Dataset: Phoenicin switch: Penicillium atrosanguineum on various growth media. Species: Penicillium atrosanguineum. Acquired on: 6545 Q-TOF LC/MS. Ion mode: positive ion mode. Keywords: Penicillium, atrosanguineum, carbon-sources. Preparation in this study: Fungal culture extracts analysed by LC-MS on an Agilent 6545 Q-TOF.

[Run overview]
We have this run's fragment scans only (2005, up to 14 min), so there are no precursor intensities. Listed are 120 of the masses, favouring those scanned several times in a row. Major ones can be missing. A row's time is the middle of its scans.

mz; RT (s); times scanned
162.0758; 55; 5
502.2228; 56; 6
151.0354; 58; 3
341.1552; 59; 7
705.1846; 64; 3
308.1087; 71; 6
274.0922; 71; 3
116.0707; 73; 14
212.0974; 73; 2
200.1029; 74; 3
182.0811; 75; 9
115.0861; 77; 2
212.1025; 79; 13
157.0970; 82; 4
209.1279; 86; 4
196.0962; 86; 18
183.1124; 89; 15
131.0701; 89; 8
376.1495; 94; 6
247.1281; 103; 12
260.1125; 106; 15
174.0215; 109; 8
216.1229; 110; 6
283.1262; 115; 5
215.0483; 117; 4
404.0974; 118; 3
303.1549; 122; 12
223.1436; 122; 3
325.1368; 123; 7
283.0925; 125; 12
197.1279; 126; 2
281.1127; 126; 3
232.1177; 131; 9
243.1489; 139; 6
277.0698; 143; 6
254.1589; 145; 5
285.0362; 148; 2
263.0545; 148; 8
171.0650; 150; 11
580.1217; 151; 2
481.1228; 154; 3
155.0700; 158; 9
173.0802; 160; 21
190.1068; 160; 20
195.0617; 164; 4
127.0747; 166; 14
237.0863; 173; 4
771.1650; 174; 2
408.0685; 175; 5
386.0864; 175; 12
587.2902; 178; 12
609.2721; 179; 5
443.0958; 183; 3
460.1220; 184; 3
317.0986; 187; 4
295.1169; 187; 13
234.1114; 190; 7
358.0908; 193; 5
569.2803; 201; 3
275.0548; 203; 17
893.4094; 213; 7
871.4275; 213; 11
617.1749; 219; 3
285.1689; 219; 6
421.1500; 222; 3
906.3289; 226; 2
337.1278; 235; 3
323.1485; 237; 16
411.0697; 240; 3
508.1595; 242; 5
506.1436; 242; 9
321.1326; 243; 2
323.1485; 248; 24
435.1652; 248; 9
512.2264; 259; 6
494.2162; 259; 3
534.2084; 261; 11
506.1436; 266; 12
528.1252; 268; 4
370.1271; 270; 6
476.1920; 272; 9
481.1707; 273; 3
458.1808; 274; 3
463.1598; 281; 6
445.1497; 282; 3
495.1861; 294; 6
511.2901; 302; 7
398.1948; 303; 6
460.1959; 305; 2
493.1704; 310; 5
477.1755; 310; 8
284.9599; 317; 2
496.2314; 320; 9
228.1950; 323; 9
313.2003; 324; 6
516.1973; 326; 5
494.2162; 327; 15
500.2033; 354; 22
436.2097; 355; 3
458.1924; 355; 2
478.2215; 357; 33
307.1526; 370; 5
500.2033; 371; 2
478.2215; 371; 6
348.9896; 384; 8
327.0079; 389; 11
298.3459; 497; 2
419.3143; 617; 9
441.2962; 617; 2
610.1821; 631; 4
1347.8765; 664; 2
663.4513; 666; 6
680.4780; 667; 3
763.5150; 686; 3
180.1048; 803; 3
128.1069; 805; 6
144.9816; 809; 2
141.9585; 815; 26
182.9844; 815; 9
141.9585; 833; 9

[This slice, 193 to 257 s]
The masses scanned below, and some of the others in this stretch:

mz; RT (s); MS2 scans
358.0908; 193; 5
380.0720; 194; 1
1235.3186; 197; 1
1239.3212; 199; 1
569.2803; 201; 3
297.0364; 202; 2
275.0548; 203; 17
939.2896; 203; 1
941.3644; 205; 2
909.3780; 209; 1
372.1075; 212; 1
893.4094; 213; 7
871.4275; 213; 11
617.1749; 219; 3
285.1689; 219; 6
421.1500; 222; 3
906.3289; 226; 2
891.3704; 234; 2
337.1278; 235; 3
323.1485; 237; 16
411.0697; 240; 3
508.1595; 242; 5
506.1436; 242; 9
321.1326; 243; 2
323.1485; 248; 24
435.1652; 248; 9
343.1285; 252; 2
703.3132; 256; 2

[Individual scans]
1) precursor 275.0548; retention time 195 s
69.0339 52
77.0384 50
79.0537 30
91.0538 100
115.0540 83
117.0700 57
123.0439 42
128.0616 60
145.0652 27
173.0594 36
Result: Best ion formula, uncertain: C14H11O6+.
Assigned peaks: 69.0339 C4H5O+; 77.0384 C6H5+; 79.0537 C6H7+; 91.0538 C7H7+; 115.0540 C9H7+; 123.0439 C7H7O2+; 128.0616 C10H8+•; 145.0652 C10H9O+; 173.0594 C11H9O2+

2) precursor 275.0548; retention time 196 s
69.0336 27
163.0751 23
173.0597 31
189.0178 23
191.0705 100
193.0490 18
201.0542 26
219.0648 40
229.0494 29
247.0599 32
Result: Likely metal adduct ion.

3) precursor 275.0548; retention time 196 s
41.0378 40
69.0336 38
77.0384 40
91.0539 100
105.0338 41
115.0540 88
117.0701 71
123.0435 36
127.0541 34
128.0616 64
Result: Best ion formula, uncertain: C14H11O6+.
Assigned peaks: 41.0378 C3H5+; 69.0336 C4H5O+; 77.0384 C6H5+; 91.0539 C7H7+; 105.0338 C7H5O+; 115.0540 C9H7+; 123.0435 C7H7O2+; 127.0541 C10H7+; 128.0616 C10H8+•

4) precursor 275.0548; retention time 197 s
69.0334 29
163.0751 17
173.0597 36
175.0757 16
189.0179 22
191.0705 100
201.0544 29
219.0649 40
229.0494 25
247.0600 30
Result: Likely metal adduct ion.

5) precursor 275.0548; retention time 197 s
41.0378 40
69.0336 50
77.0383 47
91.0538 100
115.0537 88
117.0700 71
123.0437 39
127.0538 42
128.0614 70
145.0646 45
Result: Best ion formula, uncertain: C14H11O6+.
Assigned peaks: 41.0378 C3H5+; 69.0336 C4H5O+; 77.0383 C6H5+; 91.0538 C7H7+; 115.0537 C9H7+; 123.0437 C7H7O2+; 127.0538 C10H7+; 128.0614 C10H8+•; 145.0646 C10H9O+

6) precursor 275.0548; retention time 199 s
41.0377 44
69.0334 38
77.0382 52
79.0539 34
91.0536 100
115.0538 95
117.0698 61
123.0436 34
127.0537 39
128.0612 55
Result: Best ion formula, uncertain: C14H11O6+.
Assigned peaks: 41.0377 C3H5+; 69.0334 C4H5O+; 77.0382 C6H5+; 79.0539 C6H7+; 91.0536 C7H7+; 115.0538 C9H7+; 123.0436 C7H7O2+; 127.0537 C10H7+; 128.0612 C10H8+•

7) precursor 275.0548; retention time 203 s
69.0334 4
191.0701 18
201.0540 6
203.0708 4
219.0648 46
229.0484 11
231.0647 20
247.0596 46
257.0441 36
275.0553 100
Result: Best ion formula, uncertain: C14H11O6+.
Assigned peaks: 69.0334 C4H5O+; 191.0701 C11H11O3+ loss of C3O3; 201.0540 C12H9O3+ loss of C2H2O3; 203.0708 C12H11O3+ loss of C2O3; 219.0648 C12H11O4+ loss of C2O2; 229.0484 C13H9O4+ loss of CH2O2; 231.0647 C13H11O4+ loss of CO2; 247.0596 C13H11O5+ loss of CO; 257.0441 C14H9O5+ loss of H2O; 275.0553 C14H11O6+ precursor

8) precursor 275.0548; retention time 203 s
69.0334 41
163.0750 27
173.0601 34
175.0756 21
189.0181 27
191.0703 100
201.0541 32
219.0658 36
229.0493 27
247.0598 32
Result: Likely metal adduct ion.

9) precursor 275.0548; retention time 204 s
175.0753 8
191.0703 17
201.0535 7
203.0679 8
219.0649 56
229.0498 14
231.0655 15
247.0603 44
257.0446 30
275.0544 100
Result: Best ion formula, uncertain: C14H11O6+.
Assigned peaks: 175.0753 C11H11O2+ loss of C3O4; 191.0703 C11H11O3+ loss of C3O3; 201.0535 C12H9O3+ loss of C2H2O3; 219.0649 C12H11O4+ loss of C2O2; 229.0498 C13H9O4+ loss of CH2O2; 231.0655 C13H11O4+ loss of CO2; 247.0603 C13H11O5+ loss of CO; 257.0446 C14H9O5+ loss of H2O; 275.0544 C14H11O6+ precursor

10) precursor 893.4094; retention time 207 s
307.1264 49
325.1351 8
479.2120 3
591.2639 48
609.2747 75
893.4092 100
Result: Likely formula C39H62N6O16 ([M+Na]+, ion C39H62N6NaO16+).
Assigned peaks: 325.1351 C10H21N4O8+; 893.4092 C39H62N6NaO16+ precursor
Chance of each structure for C39H62N6O16 [M+Na]+: CC(=O)NC(CCCN(O)C(=O)C=C(C)CCOC(=O)C(CCCN(O)C(=O)C=C(C)CCOC(=O)C(CCCN(O)C(=O)C=C(C)CCO)NC(C)=O)NC(C)=O)C(=O)O (in silico), p=22%; not listed, p=78%

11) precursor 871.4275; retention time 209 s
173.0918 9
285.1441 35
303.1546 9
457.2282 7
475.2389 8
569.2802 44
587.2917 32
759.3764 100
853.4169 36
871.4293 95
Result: Elutes with scan 10, and together they fit one molecule, C39H62N6O16, as [M+Na]+ there and [M+H]+ here. The ion is then C39H63N6O16+.
Assigned peaks: 173.0918 C7H13N2O3+; 285.1441 C13H21N2O5+; 303.1546 C13H23N2O6+; 853.4169 C39H61N6O15+ loss of H2O; 871.4293 C39H63N6O16+ precursor
Chance of each structure for C39H62N6O16 [M+H]+: CC(=O)NC(CCCN(O)C(=O)C=C(C)CCOC(=O)C(CCCN(O)C(=O)C=C(C)CCOC(=O)C(CCCN(O)C(=O)C=C(C)CCO)NC(C)=O)NC(C)=O)C(=O)O (in silico), p=22%; not listed, p=78%

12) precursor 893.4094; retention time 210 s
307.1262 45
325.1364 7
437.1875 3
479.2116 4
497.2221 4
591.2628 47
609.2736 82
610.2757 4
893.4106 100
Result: Likely formula C39H62N6O16 ([M+Na]+, ion C39H62N6NaO16+).
Assigned peaks: 307.1262 C13H20N2NaO5+; 325.1364 C13H22N2NaO6+; 893.4106 C39H62N6NaO16+ precursor
Chance of each structure for C39H62N6O16 [M+Na]+: CC(=O)NC(CCCN(O)C(=O)C=C(C)CCOC(=O)C(CCCN(O)C(=O)C=C(C)CCOC(=O)C(CCCN(O)C(=O)C=C(C)CCO)NC(C)=O)NC(C)=O)C(=O)O (in silico), p=22%; not listed, p=78%

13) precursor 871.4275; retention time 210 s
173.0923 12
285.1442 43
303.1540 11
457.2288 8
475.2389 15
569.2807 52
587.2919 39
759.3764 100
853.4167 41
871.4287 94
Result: Comes out with scan 10, and the two masses fit one molecule, C39H62N6O16, as [M+Na]+ there and [M+H]+ here. That would make the ion C39H63N6O16+.
Assigned peaks: 173.0923 C7H13N2O3+; 285.1442 C13H21N2O5+; 303.1540 C13H23N2O6+; 457.2288 C20H33N4O8+; 587.2919 C26H43N4O11+; 853.4167 C39H61N6O15+ loss of H2O; 871.4287 C39H63N6O16+ precursor
Chance of each structure for C39H62N6O16 [M+H]+: CC(=O)NC(CCCN(O)C(=O)C=C(C)CCOC(=O)C(CCCN(O)C(=O)C=C(C)CCOC(=O)C(CCCN(O)C(=O)C=C(C)CCO)NC(C)=O)NC(C)=O)C(=O)O (in silico), p=22%; not listed, p=78%

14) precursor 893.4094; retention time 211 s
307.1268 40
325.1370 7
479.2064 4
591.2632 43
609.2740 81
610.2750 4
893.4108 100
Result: Likely formula C39H62N6O16 ([M+Na]+, ion C39H62N6NaO16+).
Chance of each structure for C39H62N6O16 [M+Na]+: CC(=O)NC(CCCN(O)C(=O)C=C(C)CCOC(=O)C(CCCN(O)C(=O)C=C(C)CCOC(=O)C(CCCN(O)C(=O)C=C(C)CCO)NC(C)=O)NC(C)=O)C(=O)O (in silico), p=22%; not listed, p=78%

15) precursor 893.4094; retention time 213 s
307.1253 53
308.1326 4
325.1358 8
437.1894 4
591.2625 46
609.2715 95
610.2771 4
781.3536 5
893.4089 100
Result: Likely formula C39H62N6O16 ([M+Na]+, ion C39H62N6NaO16+).
Chance of each structure for C39H62N6O16 [M+Na]+: CC(=O)NC(CCCN(O)C(=O)C=C(C)CCOC(=O)C(CCCN(O)C(=O)C=C(C)CCOC(=O)C(CCCN(O)C(=O)C=C(C)CCO)NC(C)=O)NC(C)=O)C(=O)O (in silico), p=22%; not listed, p=78%

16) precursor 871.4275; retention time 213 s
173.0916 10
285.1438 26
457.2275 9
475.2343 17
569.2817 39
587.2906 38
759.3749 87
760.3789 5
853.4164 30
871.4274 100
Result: Comes out with scan 10, and together they fit one molecule, C39H62N6O16, as [M+Na]+ there and [M+H]+ here. That would make the ion C39H63N6O16+.
Assigned peaks: 173.0916 C7H13N2O3+; 285.1438 C13H21N2O5+; 569.2817 C26H41N4O10+; 759.3749 C33H55N6O14+; 853.4164 C39H61N6O15+ loss of H2O; 871.4274 C39H63N6O16+ precursor
Chance of each structure for C39H62N6O16 [M+H]+: CC(=O)NC(CCCN(O)C(=O)C=C(C)CCOC(=O)C(CCCN(O)C(=O)C=C(C)CCOC(=O)C(CCCN(O)C(=O)C=C(C)CCO)NC(C)=O)NC(C)=O)C(=O)O (in silico), p=22%; not listed, p=78%

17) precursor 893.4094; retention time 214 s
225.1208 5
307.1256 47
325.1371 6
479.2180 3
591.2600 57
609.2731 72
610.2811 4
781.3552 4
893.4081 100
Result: Likely formula C39H62N6O16 ([M+Na]+, ion C39H62N6NaO16+).
Assigned peaks: 225.1208 C9H18N2NaO3+; 307.1256 C13H20N2NaO5+; 893.4081 C39H62N6NaO16+ precursor
Chance of each structure for C39H62N6O16 [M+Na]+: CC(=O)NC(CCCN(O)C(=O)C=C(C)CCOC(=O)C(CCCN(O)C(=O)C=C(C)CCOC(=O)C(CCCN(O)C(=O)C=C(C)CCO)NC(C)=O)NC(C)=O)C(=O)O (in silico), p=22%; not listed, p=78%

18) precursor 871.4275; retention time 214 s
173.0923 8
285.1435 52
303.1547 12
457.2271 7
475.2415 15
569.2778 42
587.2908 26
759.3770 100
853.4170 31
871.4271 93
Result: Elutes with scan 10, and together they fit one molecule, C39H62N6O16, as [M+Na]+ there and [M+H]+ here. So this ion is probably C39H63N6O16+.
Assigned peaks: 173.0923 C7H13N2O3+; 285.1435 C13H21N2O5+; 303.1547 C13H23N2O6+; 853.4170 C39H61N6O15+ loss of H2O; 871.4271 C39H63N6O16+ precursor
Chance of each structure for C39H62N6O16 [M+H]+: CC(=O)NC(CCCN(O)C(=O)C=C(C)CCOC(=O)C(CCCN(O)C(=O)C=C(C)CCOC(=O)C(CCCN(O)C(=O)C=C(C)CCO)NC(C)=O)NC(C)=O)C(=O)O (in silico), p=22%; not listed, p=78%

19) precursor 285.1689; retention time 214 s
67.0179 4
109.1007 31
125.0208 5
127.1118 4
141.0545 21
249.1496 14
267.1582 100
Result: Likely formula C15H24O5 ([M+H]+, ion C15H25O5+).
Assigned peaks: 67.0179 C4H3O+; 109.1007 C8H13+; 127.1118 C8H15O+; 141.0545 C7H9O3+; 267.1582 C15H23O4+ loss of H2O
Chance of each structure for C15H24O5 [M+H]+: 6-(2,9-dihydroxynonyl)-4-hydroxy-3-methyl-2H-pyran-2-one, Cc1c(O)cc(CC(O)CCCCCCCO)oc1=O, p=23%; not listed, p=77%

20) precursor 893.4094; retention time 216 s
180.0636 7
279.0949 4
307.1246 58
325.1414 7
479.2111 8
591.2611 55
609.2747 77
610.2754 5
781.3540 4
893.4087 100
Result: Likely formula C39H62N6O16 ([M+Na]+, ion C39H62N6NaO16+).
Assigned peaks: 279.0949 C11H16N2NaO5+; 307.1246 C10H19N4O7+; 893.4087 C39H62N6NaO16+ precursor
Chance of each structure for C39H62N6O16 [M+Na]+: CC(=O)NC(CCCN(O)C(=O)C=C(C)CCOC(=O)C(CCCN(O)C(=O)C=C(C)CCOC(=O)C(CCCN(O)C(=O)C=C(C)CCO)NC(C)=O)NC(C)=O)C(=O)O (in silico), p=22%; not listed, p=78%

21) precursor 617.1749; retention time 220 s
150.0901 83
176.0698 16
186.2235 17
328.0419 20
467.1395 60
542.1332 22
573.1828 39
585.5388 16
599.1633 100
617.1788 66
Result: C22H27F2N8O11+ fits the precursor's mass; [M+H]+ of C22H26F2N8O11. Structure not assigned.
Assigned peaks: 176.0698 C10H10NO2+; 467.1395 C19H23N4O10+; 542.1332 C21H22F2N5O10+ loss of CH5N3O; 599.1633 C22H25F2N8O10+ loss of H2O; 617.1788 C22H27F2N8O11+ precursor

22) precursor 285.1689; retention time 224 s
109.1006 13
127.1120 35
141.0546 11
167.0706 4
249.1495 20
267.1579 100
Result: Likely formula C15H24O5 ([M+H]+, ion C15H25O5+).
Assigned peaks: 109.1006 C8H13+; 127.1120 C8H15O+; 141.0546 C7H9O3+; 167.0706 C9H11O3+; 267.1579 C15H23O4+ loss of H2O
Chance of each structure for C15H24O5 [M+H]+: 6-(2,9-dihydroxynonyl)-4-hydroxy-3-methyl-2H-pyran-2-one, Cc1c(O)cc(CC(O)CCCCCCCO)oc1=O, p=23%; not listed, p=77%

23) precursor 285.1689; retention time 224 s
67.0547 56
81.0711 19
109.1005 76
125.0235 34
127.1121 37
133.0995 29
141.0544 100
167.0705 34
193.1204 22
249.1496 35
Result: Likely formula C15H24O5 ([M+H]+, ion C15H25O5+).
Assigned peaks: 67.0547 C5H7+; 109.1005 C8H13+; 125.0235 C6H5O3+; 127.1121 C8H15O+; 141.0544 C7H9O3+; 167.0705 C9H11O3+
Chance of each structure for C15H24O5 [M+H]+: 6-(2,9-dihydroxynonyl)-4-hydroxy-3-methyl-2H-pyran-2-one, Cc1c(O)cc(CC(O)CCCCCCCO)oc1=O, p=14%; not listed, p=86%

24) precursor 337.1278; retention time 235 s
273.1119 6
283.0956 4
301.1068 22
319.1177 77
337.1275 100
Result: Likely formula C17H20O7 ([M+H]+, ion C17H21O7+).
Assigned peaks: 273.1119 C16H17O4+ loss of CH2O2 + H2O; 283.0956 C17H15O4+ loss of 3 H2O; 301.1068 C17H17O5+ loss of 2 H2O; 319.1177 C17H19O6+ loss of H2O; 337.1275 C17H21O7+ precursor

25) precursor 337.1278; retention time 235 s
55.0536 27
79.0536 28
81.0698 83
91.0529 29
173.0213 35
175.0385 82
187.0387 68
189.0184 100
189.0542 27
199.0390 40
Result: Likely formula C17H20O7 ([M+H]+, ion C17H21O7+).
Assigned peaks: 55.0536 C4H7+; 79.0536 C6H7+; 81.0698 C6H9+; 175.0385 C10H7O3+; 187.0387 C11H7O3+; 189.0542 C11H9O3+

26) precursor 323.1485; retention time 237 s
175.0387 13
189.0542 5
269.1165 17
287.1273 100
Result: Likely formula C17H22O6 ([M+H]+, ion C17H23O6+).
Assigned peaks: 175.0387 C10H7O3+; 189.0542 C11H9O3+; 269.1165 C17H17O3+ loss of 3 H2O; 287.1273 C17H19O4+ loss of 2 H2O

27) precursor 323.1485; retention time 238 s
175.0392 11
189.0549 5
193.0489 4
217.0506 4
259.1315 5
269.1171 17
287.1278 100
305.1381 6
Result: Likely formula C17H22O6 ([M+H]+, ion C17H23O6+).
Assigned peaks: 175.0392 C10H7O3+; 189.0549 C11H9O3+; 193.0489 C10H9O4+; 259.1315 C16H19O3+ loss of CH2O2 + H2O; 269.1171 C17H17O3+ loss of 3 H2O; 287.1278 C17H19O4+ loss of 2 H2O; 305.1381 C17H21O5+ loss of H2O

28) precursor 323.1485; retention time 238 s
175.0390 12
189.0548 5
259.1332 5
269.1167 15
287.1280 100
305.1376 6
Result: Likely formula C17H22O6 ([M+H]+, ion C17H23O6+).
Assigned peaks: 175.0390 C10H7O3+; 189.0548 C11H9O3+; 259.1332 C16H19O3+ loss of CH2O2 + H2O; 269.1167 C17H17O3+ loss of 3 H2O; 287.1280 C17H19O4+ loss of 2 H2O; 305.1376 C17H21O5+ loss of H2O

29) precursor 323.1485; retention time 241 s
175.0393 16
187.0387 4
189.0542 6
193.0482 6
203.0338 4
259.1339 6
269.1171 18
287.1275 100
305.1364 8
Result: Likely formula C17H22O6 ([M+H]+, ion C17H23O6+).
Assigned peaks: 175.0393 C10H7O3+; 189.0542 C11H9O3+; 269.1171 C17H17O3+ loss of 3 H2O; 287.1275 C17H19O4+ loss of 2 H2O

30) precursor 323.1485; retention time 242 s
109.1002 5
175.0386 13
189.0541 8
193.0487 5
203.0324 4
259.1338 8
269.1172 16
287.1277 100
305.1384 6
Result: Likely formula C17H22O6 ([M+H]+, ion C17H23O6+).
Assigned peaks: 109.1002 C8H13+; 175.0386 C10H7O3+; 189.0541 C11H9O3+; 193.0487 C10H9O4+; 269.1172 C17H17O3+ loss of 3 H2O; 287.1277 C17H19O4+ loss of 2 H2O; 305.1384 C17H21O5+ loss of H2O

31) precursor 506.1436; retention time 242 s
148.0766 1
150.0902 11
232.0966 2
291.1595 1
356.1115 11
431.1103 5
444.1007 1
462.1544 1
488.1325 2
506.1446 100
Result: Best formula C19H21FN9O5P as [M+H]+; not identified further.
Assigned peaks: 148.0766 C6H11FNO2+; 431.1103 C17H18N7O5P+•; 462.1544 C18H22FN9O3P+ loss of CO2; 506.1446 C19H22FN9O5P+ precursor

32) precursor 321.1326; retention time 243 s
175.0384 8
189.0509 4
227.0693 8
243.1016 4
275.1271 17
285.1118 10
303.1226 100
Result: Likely formula C17H20O6 ([M+H]+, ion C17H21O6+).
Assigned peaks: 175.0384 C10H7O3+; 227.0693 C14H11O3+; 243.1016 C15H15O3+ loss of C2H6O3; 275.1271 C16H19O4+ loss of CH2O2; 285.1118 C17H17O4+ loss of 2 H2O; 303.1226 C17H19O5+ loss of H2O
Chance of each structure for C17H20O6 [M+H]+: CC(CO)C1CCC2=Cc3c(cc(CC(=O)O)oc3=O)OC2C1, p=21%; mycophenolic acid, COc1c(C)c2c(c(O)c1CC=C(C)CCC(=O)O)C(=O)OC2, p=20%; CC(=CCc1c(O)c2c(c(C)c1CO)COC2=O)CCC(=O)O, p=7%; not listed, p=52%

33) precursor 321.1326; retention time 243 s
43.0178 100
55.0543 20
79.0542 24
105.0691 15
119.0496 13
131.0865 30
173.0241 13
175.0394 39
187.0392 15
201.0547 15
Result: Best ion formula, uncertain: C17H21O6+.
Assigned peaks: 43.0178 C2H3O+; 55.0543 C4H7+; 79.0542 C6H7+; 105.0691 C8H9+; 119.0496 C8H7O+; 175.0394 C10H7O3+; 187.0392 C11H7O3+; 201.0547 C12H9O3+

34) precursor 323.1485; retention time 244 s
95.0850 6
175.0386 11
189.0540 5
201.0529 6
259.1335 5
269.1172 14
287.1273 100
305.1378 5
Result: Likely formula C17H22O6 ([M+H]+, ion C17H23O6+).
Assigned peaks: 95.0850 C7H11+; 175.0386 C10H7O3+; 189.0540 C11H9O3+; 269.1172 C17H17O3+ loss of 3 H2O; 287.1273 C17H19O4+ loss of 2 H2O; 305.1378 C17H21O5+ loss of H2O

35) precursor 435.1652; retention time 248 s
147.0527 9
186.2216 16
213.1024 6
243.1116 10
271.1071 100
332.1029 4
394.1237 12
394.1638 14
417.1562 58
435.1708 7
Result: Level 3: C23H22N4O5 | [M+H]+ | Tryptoquivaline Q or isomer | CC1(C)NC2N(C1=O)c1ccccc1C2(O)CC(C(=O)O)n1cnc2ccccc2c1=O.
Assigned peaks: 213.1024 C13H13N2O+; 243.1116 C14H15N2O2+; 271.1071 C15H15N2O3+; 332.1029 C19H14N3O3+; 417.1562 C23H21N4O4+ loss of H2O; 435.1708 C23H23N4O5+ precursor

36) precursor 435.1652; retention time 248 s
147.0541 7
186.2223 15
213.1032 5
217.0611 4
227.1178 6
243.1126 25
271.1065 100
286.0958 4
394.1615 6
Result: C23H22N4O5, [M+H]+: Tryptoquivaline Q or an isomer (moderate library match). C12NC(C)(C)C(=O)N1c1ccccc1C2(O)CC(C(=O)O)n1cnc2ccccc2c1=O.
Assigned peaks: 147.0541 C8H7N2O+; 217.0611 C11H9N2O3+; 227.1178 C14H15N2O+; 243.1126 C14H15N2O2+; 271.1065 C15H15N2O3+

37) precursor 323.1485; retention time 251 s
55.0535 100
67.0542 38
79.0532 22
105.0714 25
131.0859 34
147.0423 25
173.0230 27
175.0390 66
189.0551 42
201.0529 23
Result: Likely formula C17H22O6 ([M+H]+, ion C17H23O6+). A better scan would help confirm this.
Assigned peaks: 55.0535 C4H7+; 67.0542 C5H7+; 79.0532 C6H7+; 131.0859 C10H11+; 175.0390 C10H7O3+; 189.0551 C11H9O3+

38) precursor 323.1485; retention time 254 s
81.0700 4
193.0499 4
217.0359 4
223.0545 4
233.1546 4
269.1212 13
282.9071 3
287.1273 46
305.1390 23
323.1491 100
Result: Likely formula C17H22O6 ([M+H]+, ion C17H23O6+).
Assigned peaks: 81.0700 C6H9+; 193.0499 C10H9O4+; 287.1273 C17H19O4+ loss of 2 H2O; 323.1491 C17H23O6+ precursor

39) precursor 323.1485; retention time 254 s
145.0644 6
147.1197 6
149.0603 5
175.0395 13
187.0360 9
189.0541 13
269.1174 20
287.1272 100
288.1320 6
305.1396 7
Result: Likely formula C17H22O6 ([M+H]+, ion C17H23O6+).
Assigned peaks: 145.0644 C10H9O+; 149.0603 C9H9O2+; 175.0395 C10H7O3+; 189.0541 C11H9O3+; 269.1174 C17H17O3+ loss of 3 H2O; 287.1272 C17H19O4+ loss of 2 H2O

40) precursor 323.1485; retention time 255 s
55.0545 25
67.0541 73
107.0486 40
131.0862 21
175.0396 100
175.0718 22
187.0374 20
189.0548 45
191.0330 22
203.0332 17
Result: Likely formula C17H22O6 ([M+H]+, ion C17H23O6+). A better scan would help confirm this.
Assigned peaks: 55.0545 C4H7+; 67.0541 C5H7+; 107.0486 C7H7O+; 131.0862 C10H11+; 175.0396 C10H7O3+; 189.0548 C11H9O3+; 191.0330 C10H7O4+

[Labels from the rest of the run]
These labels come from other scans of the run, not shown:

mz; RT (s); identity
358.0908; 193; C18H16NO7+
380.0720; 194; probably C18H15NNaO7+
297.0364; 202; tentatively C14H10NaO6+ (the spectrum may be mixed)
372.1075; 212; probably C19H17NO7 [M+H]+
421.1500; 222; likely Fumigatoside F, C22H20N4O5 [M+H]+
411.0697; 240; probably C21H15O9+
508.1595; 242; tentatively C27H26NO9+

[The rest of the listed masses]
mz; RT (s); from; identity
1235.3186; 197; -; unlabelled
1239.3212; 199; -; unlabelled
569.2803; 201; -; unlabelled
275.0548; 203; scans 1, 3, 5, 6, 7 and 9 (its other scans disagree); tentatively C14H11O6+
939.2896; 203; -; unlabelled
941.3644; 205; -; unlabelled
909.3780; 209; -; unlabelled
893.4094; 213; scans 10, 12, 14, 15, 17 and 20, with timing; probably [M+Na]+ of the molecule that gives 871.4275 (C39H62N6O16)
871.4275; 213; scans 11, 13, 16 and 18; probably C39H62N6O16 [M+H]+
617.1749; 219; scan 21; probably C22H26F2N8O11 [M+H]+
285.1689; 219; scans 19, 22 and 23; probably C15H24O5 [M+H]+
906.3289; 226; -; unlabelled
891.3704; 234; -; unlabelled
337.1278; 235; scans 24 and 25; probably C17H20O7 [M+H]+
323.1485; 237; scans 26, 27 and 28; probably C17H22O6 [M+H]+
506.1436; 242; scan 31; probably C19H21FN9O5P [M+H]+
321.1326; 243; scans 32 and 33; probably C17H20O6 [M+H]+
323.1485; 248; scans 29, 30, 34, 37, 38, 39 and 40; probably C17H22O6 [M+H]+
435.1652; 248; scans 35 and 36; tentatively Tryptoquivaline Q or an isomer, C23H22N4O5 [M+H]+
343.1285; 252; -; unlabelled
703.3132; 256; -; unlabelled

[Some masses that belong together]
- At 213 s, 2 masses probably come from one molecule, C39H62N6O16: 871.4275 [M+H]+ and 893.4094 [M+Na]+.